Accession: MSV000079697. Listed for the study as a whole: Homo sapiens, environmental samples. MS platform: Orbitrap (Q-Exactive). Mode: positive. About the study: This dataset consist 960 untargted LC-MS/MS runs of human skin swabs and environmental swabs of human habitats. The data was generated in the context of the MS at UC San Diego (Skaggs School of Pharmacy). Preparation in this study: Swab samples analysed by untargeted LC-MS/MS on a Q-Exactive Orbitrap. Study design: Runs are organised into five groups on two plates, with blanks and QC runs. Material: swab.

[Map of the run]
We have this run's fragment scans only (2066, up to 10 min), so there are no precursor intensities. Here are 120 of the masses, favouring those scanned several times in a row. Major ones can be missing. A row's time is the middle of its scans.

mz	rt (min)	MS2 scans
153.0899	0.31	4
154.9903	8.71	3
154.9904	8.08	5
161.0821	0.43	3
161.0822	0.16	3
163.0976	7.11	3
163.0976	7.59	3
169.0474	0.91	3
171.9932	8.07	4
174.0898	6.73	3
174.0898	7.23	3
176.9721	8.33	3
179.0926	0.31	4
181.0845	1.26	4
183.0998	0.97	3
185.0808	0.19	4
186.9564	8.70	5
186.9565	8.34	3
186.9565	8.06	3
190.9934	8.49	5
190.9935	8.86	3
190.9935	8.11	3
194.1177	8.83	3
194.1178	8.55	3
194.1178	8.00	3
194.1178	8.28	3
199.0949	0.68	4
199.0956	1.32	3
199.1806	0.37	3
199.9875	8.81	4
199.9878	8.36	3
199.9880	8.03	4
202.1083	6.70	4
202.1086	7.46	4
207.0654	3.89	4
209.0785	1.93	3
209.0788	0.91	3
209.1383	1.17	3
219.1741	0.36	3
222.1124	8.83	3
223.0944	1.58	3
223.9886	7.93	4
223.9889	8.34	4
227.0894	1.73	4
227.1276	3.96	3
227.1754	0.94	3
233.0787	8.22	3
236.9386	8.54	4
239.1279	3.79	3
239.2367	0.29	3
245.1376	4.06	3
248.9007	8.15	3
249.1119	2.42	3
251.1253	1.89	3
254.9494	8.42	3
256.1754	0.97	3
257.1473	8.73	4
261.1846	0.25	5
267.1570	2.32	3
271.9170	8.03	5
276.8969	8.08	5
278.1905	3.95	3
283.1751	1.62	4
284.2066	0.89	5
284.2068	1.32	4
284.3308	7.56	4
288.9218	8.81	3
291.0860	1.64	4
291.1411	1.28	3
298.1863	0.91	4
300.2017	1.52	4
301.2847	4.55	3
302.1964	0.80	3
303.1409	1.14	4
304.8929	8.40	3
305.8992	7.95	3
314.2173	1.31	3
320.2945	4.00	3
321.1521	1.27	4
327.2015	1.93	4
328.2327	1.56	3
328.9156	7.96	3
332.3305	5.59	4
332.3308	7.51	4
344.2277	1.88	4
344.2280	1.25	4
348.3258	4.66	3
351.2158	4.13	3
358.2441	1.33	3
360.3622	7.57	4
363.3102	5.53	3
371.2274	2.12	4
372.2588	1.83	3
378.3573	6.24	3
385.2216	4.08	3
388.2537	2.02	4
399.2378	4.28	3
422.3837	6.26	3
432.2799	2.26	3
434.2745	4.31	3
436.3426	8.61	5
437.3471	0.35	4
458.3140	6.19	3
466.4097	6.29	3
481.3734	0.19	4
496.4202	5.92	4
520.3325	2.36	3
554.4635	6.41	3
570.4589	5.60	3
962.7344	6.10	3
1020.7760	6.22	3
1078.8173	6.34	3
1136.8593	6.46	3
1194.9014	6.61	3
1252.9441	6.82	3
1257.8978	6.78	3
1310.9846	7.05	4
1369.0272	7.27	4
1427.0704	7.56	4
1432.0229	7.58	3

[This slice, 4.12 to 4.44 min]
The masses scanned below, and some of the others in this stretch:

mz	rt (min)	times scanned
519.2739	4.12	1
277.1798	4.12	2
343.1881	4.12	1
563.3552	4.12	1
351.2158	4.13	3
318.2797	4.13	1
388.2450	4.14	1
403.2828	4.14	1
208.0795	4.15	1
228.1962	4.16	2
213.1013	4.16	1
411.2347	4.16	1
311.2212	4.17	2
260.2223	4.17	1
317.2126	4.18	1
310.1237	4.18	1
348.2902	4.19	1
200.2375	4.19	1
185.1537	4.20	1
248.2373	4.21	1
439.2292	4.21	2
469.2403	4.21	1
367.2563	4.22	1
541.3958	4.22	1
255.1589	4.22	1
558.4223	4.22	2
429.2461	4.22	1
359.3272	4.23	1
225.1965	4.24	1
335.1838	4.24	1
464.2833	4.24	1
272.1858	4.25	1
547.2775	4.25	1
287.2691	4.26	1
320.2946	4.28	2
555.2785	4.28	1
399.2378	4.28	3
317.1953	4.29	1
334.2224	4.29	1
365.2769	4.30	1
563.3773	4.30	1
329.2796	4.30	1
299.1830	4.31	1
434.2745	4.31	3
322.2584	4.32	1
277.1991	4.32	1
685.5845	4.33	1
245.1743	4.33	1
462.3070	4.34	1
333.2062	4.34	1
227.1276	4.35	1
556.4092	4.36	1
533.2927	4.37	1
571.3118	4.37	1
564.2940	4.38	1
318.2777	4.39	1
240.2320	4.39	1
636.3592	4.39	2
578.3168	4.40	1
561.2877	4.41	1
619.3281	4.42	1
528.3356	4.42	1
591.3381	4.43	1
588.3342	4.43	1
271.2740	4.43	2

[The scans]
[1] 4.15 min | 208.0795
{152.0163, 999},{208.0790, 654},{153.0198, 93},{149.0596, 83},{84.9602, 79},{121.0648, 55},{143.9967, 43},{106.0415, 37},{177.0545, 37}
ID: Likely formula C11H13NOS ([M+H]+, ion C11H14NOS+).

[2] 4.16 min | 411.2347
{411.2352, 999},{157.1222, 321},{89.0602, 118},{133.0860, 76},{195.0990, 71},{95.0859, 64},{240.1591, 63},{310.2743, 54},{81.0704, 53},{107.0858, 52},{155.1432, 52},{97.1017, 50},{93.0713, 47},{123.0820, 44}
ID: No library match. No confident formula. By mass alone: 155.1432 C10H19O+, 107.0858 C8H11+, 95.0859 C7H11+, 89.0602 C4H9O2+, 81.0704 C6H9+.

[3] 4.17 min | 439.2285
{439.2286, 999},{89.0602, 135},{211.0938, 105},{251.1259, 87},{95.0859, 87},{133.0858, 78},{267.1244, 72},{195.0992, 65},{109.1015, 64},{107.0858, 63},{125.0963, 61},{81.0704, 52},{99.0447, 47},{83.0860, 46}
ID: Likely formula C21H36O8 ([M+Na]+, ion C21H36NaO8+). A better scan would help confirm this.

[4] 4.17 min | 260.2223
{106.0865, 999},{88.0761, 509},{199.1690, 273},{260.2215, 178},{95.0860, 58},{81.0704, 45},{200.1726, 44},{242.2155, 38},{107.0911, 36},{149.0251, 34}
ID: Likely N,N-bis(2-hydroxyethyl)decanamide, CCCCCCCCCC(=O)N(CCO)CCO (C14H29NO3, [M+H]+).
Chance of each structure for C14H29NO3 [M+H]+:
  N,N-bis(2-hydroxyethyl)decanamide, CCCCCCCCCC(=O)N(CCO)CCO 0.77
  not listed 0.23

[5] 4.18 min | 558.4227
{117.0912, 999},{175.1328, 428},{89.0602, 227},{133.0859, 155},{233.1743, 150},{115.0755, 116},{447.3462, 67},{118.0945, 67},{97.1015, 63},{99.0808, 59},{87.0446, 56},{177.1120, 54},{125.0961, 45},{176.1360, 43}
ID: [M+NH4]+ of C27H56O10; a weak lead is PPG (9), CC(O)COC(C)COC(C)COC(C)COC(C)COC(C)COC(C)COC(C)COC(C)CO or something close to it.
Chance of each structure for C27H56O10 [M+NH4]+:
  PPG (9), CC(O)COC(C)COC(C)COC(C)COC(C)COC(C)COC(C)COC(C)COC(C)CO 0.35
  not listed 0.65

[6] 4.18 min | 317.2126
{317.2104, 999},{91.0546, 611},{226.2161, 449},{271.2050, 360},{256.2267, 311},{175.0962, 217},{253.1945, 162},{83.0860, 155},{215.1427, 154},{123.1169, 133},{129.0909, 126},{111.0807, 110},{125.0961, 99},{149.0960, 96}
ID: Likely formula C20H28O3 ([M+H]+, ion C20H29O3+).

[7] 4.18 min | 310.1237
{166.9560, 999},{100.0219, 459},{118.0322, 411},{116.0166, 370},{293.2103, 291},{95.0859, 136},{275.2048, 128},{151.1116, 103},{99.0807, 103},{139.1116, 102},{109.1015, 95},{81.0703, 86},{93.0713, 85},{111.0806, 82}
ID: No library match. No confident formula. By mass alone: 111.0806 C7H11O+, 109.1015 C8H13+, 99.0807 C6H11O+, 95.0859 C7H11+, 81.0703 C6H9+.

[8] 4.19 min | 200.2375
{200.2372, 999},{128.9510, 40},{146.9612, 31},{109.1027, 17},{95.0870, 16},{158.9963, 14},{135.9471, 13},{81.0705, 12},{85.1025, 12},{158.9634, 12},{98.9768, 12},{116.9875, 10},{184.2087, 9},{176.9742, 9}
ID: Composition C13H30N+; not identified further. Possibly formed in the source.

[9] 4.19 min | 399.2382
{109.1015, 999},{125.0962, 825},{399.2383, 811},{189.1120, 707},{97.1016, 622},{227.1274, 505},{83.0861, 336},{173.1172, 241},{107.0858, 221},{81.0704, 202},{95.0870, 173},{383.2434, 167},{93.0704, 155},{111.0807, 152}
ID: Comes out with scan 3, and together they fit one molecule, C21H36O8, as [M+Na]+ there and [M+H-H2O]+ here. The ion is then C21H35O7+.

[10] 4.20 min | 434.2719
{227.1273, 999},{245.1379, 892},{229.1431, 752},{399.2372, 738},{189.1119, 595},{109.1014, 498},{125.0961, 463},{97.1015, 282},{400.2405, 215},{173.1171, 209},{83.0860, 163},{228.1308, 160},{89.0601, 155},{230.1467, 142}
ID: Likely formula C21H36O8 ([M+NH4]+, ion C21H40NO8+).

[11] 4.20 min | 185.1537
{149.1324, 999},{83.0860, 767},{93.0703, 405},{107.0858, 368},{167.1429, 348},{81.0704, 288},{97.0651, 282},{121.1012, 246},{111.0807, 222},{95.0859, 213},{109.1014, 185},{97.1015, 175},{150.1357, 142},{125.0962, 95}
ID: [M+H]+ of C11H20O2; probably delta-Undecalactone, CCCCCCC1CCCC(=O)O1 or a near isomer.
Chance of each structure:
  delta-Undecalactone, CCCCCCC1CCCC(=O)O1 as [M+H]+ 0.12
  3S-hydroxy-undecanoic acid, CCCCCCCCC(O)CC(=O)O as [M+H-H2O]+ 0.05
  gamma-Undecalactone, CCCCCCCC1CCC(=O)O1 as [M+H]+ 0.05
  CCCCCCC1(C)CCC(=O)O1 as [M+H]+ 0.04
  not listed 0.74

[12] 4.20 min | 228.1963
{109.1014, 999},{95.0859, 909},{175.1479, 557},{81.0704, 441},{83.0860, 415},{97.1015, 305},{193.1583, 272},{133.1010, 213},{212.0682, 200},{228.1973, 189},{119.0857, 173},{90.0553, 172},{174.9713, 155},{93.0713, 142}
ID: Composition C13H26NO2+; not identified further. Likely class: Fatty Acyls.

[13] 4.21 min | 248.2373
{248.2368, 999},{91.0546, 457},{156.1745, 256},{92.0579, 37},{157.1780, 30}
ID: Likely Benzyl-dimethyl-octylammonium, CCCCCCCC[N+](C)(C)Cc1ccccc1 (C17H30N, [M]+). Likely class: Benzene and substituted derivatives.
Chance of each structure for C17H30N [M]+:
  Benzyl-dimethyl-octylammonium, CCCCCCCC[N+](C)(C)Cc1ccccc1 0.75
  not listed 0.25

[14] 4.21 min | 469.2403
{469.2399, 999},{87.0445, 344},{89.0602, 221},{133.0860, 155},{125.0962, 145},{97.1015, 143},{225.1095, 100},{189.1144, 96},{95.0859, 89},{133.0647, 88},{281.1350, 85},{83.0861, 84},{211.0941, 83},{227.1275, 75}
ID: Likely formula C22H38O9 ([M+Na]+, ion C22H38NaO9+). A better scan would help confirm this.

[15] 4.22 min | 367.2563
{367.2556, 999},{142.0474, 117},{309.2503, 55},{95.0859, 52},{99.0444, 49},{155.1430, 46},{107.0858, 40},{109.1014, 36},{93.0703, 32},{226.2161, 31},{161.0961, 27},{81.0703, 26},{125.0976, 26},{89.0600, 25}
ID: Likely formula C18H36N2O4 ([M+Na]+, ion C18H36N2NaO4+).
Chance of each structure for C18H36N2O4 [M+Na]+:
  CCCCCCCCCCCC(=O)NCCN(CCO)CC(=O)O 0.45
  not listed 0.55

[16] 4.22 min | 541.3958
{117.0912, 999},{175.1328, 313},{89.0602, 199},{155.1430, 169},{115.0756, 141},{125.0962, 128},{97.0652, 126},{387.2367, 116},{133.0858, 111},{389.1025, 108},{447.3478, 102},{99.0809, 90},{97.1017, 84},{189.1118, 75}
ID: Comes out with scan 5, and the two masses fit one molecule, C27H56O10, as [M+NH4]+ there and [M+H]+ here. [M+H]+ of C27H56O10; a weak lead is PPG (9), CC(O)COC(C)COC(C)COC(C)COC(C)COC(C)COC(C)COC(C)COC(C)CO or something close to it.
Chance of each structure for C27H56O10 [M+H]+:
  PPG (9), CC(O)COC(C)COC(C)COC(C)COC(C)COC(C)COC(C)COC(C)COC(C)CO 0.33
  not listed 0.67

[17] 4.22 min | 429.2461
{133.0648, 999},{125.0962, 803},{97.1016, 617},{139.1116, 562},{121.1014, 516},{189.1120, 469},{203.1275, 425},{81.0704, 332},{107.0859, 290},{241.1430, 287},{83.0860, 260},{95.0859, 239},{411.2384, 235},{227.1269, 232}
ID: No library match. Formula candidates: C22H37O8+ 0.57. By mass alone: 125.0962 C8H13O+, 121.1014 C9H13+, 107.0859 C8H11+, 97.1016 C7H13+, 81.0704 C6H9+.

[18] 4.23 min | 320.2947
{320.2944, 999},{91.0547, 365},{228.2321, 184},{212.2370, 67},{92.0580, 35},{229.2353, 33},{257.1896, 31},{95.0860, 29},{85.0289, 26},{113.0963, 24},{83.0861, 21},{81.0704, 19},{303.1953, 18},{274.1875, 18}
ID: Likely formula C21H38NO ([M]+, ion C21H38NO+). Likely class: Benzene and substituted derivatives.
Chance of each structure for C21H38NO [M]+:
  benzyl-(2-hydroxydodecyl)-dimethylazanium, CCCCCCCCCCC(O)C[N+](C)(C)Cc1ccccc1 0.41
  not listed 0.59

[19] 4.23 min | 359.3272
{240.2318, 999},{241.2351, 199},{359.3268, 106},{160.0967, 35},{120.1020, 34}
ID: [M]+ of C20H43N2O3; probably CCCCCCCCCCCC(=O)NCCC[N+](C)(C)CC(O)CO or a near isomer. Likely class: Fatty Acyls.

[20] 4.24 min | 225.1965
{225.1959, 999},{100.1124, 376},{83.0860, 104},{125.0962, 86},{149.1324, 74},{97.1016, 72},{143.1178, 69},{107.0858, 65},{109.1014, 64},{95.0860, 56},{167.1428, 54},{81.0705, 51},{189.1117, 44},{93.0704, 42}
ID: Tentatively Dicyclohexylurea, O=C(NC1CCCCC1)NC1CCCCC1 (C13H24N2O, [M+H]+).
Chance of each structure for C13H24N2O [M+H]+:
  Dicyclohexylurea, O=C(NC1CCCCC1)NC1CCCCC1 0.58
  not listed 0.42

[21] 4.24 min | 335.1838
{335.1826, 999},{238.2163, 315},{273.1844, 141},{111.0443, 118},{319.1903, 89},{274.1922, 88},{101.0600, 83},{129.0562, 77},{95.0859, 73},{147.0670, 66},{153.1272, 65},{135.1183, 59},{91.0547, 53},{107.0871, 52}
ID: Best ion formula, uncertain: C17H28NaO5+. A better scan would help confirm this.

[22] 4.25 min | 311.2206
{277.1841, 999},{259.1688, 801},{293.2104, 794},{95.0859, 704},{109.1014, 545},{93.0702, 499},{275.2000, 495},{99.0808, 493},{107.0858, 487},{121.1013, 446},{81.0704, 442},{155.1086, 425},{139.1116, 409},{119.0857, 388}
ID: Best ion formula, uncertain: C18H31O4+. A better scan would help confirm this.

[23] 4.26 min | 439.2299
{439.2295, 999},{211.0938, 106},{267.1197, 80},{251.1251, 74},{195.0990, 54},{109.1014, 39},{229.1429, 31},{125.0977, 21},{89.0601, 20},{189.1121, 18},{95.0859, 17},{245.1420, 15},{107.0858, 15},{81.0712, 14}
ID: Likely formula C21H36O8 ([M+Na]+, ion C21H36NaO8+).

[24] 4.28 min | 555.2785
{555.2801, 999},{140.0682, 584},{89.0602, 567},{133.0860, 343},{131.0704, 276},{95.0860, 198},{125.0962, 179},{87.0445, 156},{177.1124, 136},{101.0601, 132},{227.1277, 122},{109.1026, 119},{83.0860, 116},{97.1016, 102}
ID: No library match. No confident formula. By mass alone: 131.0704 C6H11O3+, 125.0962 C8H13O+, 95.0860 C7H11+, 89.0602 C4H9O2+, 87.0445 C4H7O2+.

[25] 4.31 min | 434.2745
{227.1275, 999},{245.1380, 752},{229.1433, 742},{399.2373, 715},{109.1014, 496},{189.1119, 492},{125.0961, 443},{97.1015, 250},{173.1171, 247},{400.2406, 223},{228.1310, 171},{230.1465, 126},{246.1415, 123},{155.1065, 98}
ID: Likely formula C21H36O8 ([M+NH4]+, ion C21H40NO8+).

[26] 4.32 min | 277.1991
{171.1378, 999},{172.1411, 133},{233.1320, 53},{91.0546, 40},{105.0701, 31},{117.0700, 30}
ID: [M+H]+ of C14H28O5; a weak lead is 2-[2-(2-hydroxyethoxy)ethoxy]ethyl octanoate, CCCCCCCC(=O)OCCOCCOCCO or something close to it. Likely class: Fatty Acyls.
Chance of each structure for C14H28O5 [M+H]+:
  2-[2-(2-hydroxyethoxy)ethoxy]ethyl octanoate, CCCCCCCC(=O)OCCOCCOCCO 0.41
  2-[2-(2-hydroxyethoxy)ethoxy]ethyl 2-ethylhexanoate, CCCCC(CC)C(=O)OCCOCCOCCO 0.04
  not listed 0.55

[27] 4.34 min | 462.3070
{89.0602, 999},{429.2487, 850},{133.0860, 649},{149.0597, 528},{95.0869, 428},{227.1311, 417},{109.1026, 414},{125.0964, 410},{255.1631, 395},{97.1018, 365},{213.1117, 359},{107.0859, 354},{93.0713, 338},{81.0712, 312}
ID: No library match. Formula candidates: C23H44NO8+ 0.18. By mass alone: 125.0964 C8H13O+, 107.0859 C8H11+, 97.1018 C7H13+, 89.0602 C4H9O2+.

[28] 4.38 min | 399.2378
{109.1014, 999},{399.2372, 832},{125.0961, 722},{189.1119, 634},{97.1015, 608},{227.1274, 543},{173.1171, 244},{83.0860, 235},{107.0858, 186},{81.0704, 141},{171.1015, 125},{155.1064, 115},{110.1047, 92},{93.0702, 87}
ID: This mass peaks at the same time as that of scan 3, and together they fit one molecule, C21H36O8, as [M+Na]+ there and [M+H-H2O]+ here. The ion is then C21H35O7+.

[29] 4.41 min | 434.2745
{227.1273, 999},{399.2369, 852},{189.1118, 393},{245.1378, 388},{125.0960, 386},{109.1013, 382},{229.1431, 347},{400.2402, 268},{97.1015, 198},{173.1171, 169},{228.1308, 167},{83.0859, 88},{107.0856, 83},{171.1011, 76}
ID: Likely formula C21H36O8 ([M+NH4]+, ion C21H40NO8+).

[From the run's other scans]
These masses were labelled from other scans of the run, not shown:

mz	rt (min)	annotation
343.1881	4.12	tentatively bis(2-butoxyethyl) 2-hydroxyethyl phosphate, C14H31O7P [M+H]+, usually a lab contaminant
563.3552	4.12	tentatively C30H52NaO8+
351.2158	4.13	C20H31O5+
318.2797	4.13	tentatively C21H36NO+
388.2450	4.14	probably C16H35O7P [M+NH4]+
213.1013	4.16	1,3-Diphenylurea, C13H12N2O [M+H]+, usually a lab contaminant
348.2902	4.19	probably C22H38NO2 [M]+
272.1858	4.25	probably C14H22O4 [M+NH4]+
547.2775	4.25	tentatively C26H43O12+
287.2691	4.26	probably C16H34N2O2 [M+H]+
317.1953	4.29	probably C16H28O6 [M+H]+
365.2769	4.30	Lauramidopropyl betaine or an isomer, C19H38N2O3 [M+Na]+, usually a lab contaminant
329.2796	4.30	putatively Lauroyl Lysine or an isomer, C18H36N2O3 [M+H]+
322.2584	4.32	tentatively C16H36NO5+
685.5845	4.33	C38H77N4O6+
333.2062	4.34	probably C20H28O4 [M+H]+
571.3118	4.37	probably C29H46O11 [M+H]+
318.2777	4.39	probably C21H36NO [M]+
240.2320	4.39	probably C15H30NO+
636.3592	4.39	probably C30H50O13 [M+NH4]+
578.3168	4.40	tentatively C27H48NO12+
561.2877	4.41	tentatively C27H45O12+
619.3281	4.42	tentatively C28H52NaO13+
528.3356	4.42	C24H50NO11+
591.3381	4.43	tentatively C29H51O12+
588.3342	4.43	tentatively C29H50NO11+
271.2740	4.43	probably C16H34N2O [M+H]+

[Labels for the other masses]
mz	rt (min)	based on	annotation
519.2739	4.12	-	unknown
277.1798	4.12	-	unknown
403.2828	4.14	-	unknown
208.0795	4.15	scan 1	probably C11H13NOS [M+H]+
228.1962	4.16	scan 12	C13H26NO2+
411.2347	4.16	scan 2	unknown
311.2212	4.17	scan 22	tentatively C18H31O4+
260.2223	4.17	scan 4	likely N,N-bis(2-hydroxyethyl)decanamide, C14H29NO3 [M+H]+, usually a lab contaminant
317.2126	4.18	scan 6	probably C20H28O3 [M+H]+
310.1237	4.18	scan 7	unknown
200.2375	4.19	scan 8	probably C13H30N+
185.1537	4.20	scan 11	likely delta-Undecalactone or an isomer, C11H20O2 [M+H]+
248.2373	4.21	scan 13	likely Benzyl-dimethyl-octylammonium, C17H30N [M]+, usually a lab contaminant
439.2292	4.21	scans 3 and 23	probably C21H36O8 [M+Na]+
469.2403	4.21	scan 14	probably C22H38O9 [M+Na]+
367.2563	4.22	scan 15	probably C18H36N2O4 [M+Na]+
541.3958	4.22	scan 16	tentatively PPG (9) or an isomer, C27H56O10 [M+H]+, usually a lab contaminant
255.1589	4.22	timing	probably [M+H]+ of the molecule that gives 272.1858 (C14H22O4)
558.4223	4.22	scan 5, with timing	probably [M+NH4]+ of the molecule that gives 541.3958 (tentatively PPG (9) or an isomer), usually a lab contaminant
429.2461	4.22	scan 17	unknown
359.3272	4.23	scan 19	likely CCCCCCCCCCCC(=O)NCCC[N+](C)(C)CC(O)CO or an isomer, C20H43N2O3 [M]+, usually a lab contaminant
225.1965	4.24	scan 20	tentatively Dicyclohexylurea, C13H24N2O [M+H]+, usually a lab contaminant
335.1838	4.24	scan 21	tentatively C17H28NaO5+
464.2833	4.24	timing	probably [M+NH4]+ of the molecule that gives 469.2403 (C22H38O9)
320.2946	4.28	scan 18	probably C21H38NO [M]+
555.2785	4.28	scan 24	unknown
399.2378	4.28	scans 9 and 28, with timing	probably [M+H-H2O]+ of the molecule that gives 434.2745 (C21H36O8)
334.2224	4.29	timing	probably [M+NH4]+ of the molecule that gives 317.1953 (C16H28O6)
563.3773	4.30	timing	probably [M+Na]+ of the molecule that gives 541.3958 (tentatively PPG (9) or an isomer), usually a lab contaminant
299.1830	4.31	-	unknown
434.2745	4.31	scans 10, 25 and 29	probably C21H36O8 [M+NH4]+
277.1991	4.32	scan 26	tentatively 2-[2-(2-hydroxyethoxy)ethoxy]ethyl octanoate or an isomer, C14H28O5 [M+H]+, usually a lab contaminant
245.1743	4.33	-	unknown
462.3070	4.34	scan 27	unknown
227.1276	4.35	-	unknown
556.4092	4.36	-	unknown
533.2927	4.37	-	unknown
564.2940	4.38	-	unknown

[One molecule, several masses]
- At 4.21 min, 2 masses probably come from one molecule, C22H38O9: 469.2403 [M+Na]+ and 464.2833 [M+NH4]+.
- At 4.22 min, 3 masses probably come from one molecule, tentatively PPG (9) or an isomer (C27H56O10), usually a lab contaminant: 541.3958 [M+H]+, 563.3773 [M+Na]+ and 558.4223 [M+NH4]+.
- At 4.25 min, 2 masses probably come from one molecule, C14H22O4: 272.1858 [M+NH4]+ and 255.1589 [M+H]+.
- At 4.29 min, 2 masses probably come from one molecule, C16H28O6: 317.1953 [M+H]+ and 334.2224 [M+NH4]+.
- At 4.31 min, 2 masses probably come from one molecule, C21H36O8: 434.2745 [M+NH4]+ and 399.2378 [M+H-H2O]+.